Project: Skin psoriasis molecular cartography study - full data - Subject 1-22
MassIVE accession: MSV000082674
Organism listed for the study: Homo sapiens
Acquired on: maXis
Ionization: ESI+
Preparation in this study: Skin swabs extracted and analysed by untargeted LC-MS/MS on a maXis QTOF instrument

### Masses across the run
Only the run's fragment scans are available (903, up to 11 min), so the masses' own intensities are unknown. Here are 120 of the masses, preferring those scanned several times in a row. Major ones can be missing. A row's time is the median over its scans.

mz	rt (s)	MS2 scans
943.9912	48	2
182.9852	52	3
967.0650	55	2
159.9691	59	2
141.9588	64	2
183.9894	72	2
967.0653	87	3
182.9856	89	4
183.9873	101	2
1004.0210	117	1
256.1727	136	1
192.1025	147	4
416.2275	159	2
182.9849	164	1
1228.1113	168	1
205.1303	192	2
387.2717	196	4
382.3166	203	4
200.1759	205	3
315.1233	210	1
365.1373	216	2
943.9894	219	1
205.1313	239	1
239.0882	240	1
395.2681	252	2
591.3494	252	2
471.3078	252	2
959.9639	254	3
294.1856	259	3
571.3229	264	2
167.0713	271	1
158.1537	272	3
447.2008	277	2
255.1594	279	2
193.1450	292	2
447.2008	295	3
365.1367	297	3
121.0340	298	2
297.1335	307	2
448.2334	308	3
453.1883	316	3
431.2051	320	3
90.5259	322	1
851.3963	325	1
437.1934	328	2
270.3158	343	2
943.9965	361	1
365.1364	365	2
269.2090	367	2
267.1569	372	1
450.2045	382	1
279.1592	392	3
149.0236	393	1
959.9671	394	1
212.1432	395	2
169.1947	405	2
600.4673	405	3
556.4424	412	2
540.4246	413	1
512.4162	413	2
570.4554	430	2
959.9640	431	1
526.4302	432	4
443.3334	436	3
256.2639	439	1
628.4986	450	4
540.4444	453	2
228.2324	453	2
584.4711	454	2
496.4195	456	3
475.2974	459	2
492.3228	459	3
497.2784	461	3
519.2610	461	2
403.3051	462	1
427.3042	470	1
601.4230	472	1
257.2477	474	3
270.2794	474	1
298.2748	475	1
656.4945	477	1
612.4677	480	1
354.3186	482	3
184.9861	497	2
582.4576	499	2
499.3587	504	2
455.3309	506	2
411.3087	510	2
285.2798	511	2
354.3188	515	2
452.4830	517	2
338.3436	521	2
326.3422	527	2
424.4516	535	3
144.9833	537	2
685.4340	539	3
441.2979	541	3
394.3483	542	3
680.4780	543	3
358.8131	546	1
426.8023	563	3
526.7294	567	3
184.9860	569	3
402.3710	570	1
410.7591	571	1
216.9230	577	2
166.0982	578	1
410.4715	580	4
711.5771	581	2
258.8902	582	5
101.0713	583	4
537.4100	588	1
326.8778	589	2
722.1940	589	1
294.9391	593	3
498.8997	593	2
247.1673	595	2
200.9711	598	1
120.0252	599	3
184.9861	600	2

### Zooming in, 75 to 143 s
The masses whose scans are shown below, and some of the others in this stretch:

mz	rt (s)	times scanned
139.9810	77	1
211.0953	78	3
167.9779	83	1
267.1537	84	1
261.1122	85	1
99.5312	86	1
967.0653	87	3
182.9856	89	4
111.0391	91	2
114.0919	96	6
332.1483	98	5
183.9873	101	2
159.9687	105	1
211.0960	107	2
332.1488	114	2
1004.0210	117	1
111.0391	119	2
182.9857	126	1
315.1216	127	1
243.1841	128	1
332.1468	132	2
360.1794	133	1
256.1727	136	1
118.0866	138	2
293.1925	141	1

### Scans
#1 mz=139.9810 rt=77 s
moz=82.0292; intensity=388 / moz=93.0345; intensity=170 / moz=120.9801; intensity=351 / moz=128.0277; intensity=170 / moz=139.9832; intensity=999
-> Reads as inorganic or metal-containing ion. A better scan would help confirm this.

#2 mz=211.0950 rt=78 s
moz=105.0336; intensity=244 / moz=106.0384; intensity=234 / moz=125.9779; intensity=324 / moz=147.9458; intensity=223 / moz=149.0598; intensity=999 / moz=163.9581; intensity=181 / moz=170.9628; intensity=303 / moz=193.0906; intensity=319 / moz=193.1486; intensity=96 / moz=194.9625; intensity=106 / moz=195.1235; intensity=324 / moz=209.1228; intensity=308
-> Tentative composition C11H15O4+. A better scan would help confirm this. Some main peaks are unassigned, so the spectrum may be mixed.

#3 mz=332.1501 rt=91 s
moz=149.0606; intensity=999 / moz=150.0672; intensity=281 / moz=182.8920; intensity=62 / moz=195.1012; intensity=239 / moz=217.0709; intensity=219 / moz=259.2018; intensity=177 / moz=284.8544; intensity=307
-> Tentative composition C18H22NO5+. A better scan would help confirm this.
Peak formulas, by exact mass: 149.0606 C9H9O2+ | 150.0672 C9H10O2+• | 195.1012 C11H15O3+

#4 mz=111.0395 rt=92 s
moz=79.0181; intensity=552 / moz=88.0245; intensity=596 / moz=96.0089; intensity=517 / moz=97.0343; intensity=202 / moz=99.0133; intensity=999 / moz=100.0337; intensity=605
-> No formula scored well. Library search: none.

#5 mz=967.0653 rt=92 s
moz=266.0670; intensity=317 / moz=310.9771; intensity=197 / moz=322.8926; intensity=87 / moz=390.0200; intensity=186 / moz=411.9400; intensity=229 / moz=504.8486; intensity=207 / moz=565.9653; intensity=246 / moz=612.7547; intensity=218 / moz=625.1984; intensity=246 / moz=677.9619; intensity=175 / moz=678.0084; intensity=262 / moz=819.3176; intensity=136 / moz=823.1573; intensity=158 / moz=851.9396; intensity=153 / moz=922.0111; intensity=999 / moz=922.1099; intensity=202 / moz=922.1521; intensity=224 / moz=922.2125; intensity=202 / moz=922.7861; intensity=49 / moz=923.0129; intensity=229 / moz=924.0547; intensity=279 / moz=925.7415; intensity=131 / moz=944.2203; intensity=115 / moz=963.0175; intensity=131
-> Losses from the precursor: HNCO to 924.0547, C2H7N to 922.0111. No formula scored well. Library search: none.

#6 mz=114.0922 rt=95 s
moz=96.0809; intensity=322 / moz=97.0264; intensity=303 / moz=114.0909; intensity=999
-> C6H12NO+; most likely C6H11NO as [M+H]+. No structure assigned. A better scan would help confirm this.
Peak formulas, by exact mass: 96.0809 C6H10N+ loss of H2O | 114.0909 C6H12NO+ (precursor)

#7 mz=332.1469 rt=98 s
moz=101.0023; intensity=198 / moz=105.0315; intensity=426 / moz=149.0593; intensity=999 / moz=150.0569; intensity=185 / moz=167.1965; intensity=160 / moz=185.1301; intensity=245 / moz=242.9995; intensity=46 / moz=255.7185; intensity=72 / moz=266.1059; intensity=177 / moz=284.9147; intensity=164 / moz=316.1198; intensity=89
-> Tentatively Diethylene glycol dibenzoate, O=C(OCCOCCOC(=O)c1ccccc1)c1ccccc1 or a related isomer (C18H18O5, [M+NH4]+). Some main peaks are unassigned, so the spectrum may be mixed.

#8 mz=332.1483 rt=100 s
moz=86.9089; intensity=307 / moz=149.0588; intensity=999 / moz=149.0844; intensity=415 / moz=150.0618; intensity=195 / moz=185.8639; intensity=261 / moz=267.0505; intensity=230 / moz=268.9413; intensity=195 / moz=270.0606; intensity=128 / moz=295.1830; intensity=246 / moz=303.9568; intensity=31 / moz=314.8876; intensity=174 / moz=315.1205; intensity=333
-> Tentative composition C18H22NO5+.
Peak formulas, by exact mass: 149.0588 C9H9O2+ | 149.0844 C9H11NO+• | 315.1205 C18H19O5+ loss of NH3

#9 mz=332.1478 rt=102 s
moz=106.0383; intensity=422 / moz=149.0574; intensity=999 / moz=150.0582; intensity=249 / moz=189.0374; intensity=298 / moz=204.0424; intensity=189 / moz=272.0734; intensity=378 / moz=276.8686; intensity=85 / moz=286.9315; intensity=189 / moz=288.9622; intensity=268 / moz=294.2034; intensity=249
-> Tentative composition C18H22NO5+. A better scan would help confirm this. Some main peaks are unassigned, so the spectrum may be mixed.

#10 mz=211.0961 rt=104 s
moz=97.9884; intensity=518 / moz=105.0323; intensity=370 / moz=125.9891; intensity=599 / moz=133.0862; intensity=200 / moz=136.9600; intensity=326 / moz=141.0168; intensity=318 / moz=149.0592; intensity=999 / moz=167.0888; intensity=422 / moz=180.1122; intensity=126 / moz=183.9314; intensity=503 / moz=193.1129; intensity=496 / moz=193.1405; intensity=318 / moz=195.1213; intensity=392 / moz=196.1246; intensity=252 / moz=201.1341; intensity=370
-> Tentative composition C11H15O4+. Some main peaks are unassigned, so the spectrum may be mixed.

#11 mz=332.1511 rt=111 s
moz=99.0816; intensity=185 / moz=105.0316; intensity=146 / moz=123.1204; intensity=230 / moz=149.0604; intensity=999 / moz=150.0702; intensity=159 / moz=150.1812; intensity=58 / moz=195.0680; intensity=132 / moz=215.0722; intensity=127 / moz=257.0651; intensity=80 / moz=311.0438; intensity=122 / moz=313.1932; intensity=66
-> Tentative composition C18H22NO5+. A better scan would help confirm this.
Peak formulas, by exact mass: 99.0816 C6H11O+ | 149.0604 C9H9O2+ | 195.0680 C13H9NO+• | 215.0722 C16H9N+•

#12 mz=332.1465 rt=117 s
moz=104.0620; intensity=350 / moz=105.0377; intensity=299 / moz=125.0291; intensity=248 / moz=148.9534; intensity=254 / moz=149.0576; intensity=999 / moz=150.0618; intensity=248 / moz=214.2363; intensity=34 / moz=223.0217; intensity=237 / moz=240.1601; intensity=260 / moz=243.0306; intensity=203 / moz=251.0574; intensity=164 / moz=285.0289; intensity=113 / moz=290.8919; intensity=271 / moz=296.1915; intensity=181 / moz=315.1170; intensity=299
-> Tentative composition C18H22NO5+. A better scan would help confirm this. Some main peaks are unassigned, so the spectrum may be mixed.

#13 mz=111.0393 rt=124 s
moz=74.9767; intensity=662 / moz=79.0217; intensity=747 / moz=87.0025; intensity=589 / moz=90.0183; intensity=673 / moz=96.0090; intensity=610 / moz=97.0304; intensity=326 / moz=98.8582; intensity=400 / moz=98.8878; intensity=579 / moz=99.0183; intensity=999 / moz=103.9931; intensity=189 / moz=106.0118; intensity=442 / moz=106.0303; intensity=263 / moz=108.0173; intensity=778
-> No formula scored well. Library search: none.

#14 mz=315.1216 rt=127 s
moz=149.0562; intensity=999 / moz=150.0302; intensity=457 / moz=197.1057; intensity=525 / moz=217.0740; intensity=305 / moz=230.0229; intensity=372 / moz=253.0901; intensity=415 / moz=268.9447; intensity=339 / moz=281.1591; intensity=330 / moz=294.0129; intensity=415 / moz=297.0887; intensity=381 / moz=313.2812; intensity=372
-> Tentative composition C18H19O5+. Another ion of the same compound would help confirm this. Some main peaks are unassigned, so the spectrum may be mixed.

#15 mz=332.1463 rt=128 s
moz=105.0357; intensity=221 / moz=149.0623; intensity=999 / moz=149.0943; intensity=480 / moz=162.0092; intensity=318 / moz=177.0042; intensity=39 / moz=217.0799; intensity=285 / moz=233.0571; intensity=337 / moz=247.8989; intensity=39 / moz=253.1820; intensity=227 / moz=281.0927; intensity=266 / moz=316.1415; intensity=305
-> Tentative composition C18H22NO5+. A better scan would help confirm this. Some main peaks are unassigned, so the spectrum may be mixed.

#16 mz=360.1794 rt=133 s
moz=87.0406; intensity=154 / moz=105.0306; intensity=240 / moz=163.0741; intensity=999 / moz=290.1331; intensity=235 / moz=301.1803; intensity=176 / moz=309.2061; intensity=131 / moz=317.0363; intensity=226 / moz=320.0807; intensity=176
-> Tentative composition C20H26NO5+.
Peak formulas, by exact mass: 163.0741 C10H11O2+ | 301.1803 C19H25O3+ loss of CHNO2

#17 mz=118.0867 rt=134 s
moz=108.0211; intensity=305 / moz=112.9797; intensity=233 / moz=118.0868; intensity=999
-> Tentative composition C5H12NO2+. A better scan would help confirm this.

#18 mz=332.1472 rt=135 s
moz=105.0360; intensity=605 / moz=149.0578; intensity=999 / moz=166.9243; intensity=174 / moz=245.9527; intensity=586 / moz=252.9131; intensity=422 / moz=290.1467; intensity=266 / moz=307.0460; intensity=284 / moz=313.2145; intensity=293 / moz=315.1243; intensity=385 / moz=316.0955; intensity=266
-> Tentative composition C18H22NO5+. A better scan would help confirm this. Some main peaks are unassigned, so the spectrum may be mixed.

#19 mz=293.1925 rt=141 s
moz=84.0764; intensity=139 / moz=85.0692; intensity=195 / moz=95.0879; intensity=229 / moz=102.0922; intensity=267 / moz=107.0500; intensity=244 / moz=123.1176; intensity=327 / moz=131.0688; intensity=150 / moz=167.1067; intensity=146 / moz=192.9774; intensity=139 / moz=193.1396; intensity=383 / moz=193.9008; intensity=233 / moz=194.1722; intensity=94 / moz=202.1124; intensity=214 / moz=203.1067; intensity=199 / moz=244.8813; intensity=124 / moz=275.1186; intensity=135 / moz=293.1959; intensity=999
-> No formula scored well. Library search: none.

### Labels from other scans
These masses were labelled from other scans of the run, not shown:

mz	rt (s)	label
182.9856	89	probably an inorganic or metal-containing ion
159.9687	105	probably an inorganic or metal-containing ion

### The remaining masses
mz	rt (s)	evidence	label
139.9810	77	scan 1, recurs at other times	probably an inorganic or metal-containing ion (perhaps background, or a peak's tail)
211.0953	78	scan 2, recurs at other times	tentatively C11H15O4+ (the spectrum may be mixed) (perhaps background, or a peak's tail)
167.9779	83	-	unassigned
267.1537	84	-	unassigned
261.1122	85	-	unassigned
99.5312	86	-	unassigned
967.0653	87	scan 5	unassigned
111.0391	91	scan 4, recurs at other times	unassigned (perhaps background, or a peak's tail)
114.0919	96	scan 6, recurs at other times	probably C6H11NO [M+H]+ (perhaps background, or a peak's tail)
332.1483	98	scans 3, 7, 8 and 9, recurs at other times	tentatively Diethylene glycol dibenzoate or an isomer, C18H18O5 [M+NH4]+ (the spectrum may be mixed), usually a lab contaminant (perhaps background, or a peak's tail)
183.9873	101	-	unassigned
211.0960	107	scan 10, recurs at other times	tentatively C11H15O4+ (the spectrum may be mixed) (perhaps background, or a peak's tail)
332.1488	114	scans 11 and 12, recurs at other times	tentatively C18H22NO5+ (perhaps background, or a peak's tail)
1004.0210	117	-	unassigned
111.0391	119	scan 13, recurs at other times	unassigned (perhaps background, or a peak's tail)
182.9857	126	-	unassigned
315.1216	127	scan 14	tentatively C18H19O5+ (the spectrum may be mixed)
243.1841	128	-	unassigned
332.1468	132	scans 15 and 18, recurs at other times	tentatively C18H22NO5+ (the spectrum may be mixed) (perhaps background, or a peak's tail)
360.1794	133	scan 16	tentatively C20H26NO5+
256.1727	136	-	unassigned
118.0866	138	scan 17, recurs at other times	tentatively C5H12NO2+ (perhaps background, or a peak's tail)
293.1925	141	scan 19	unassigned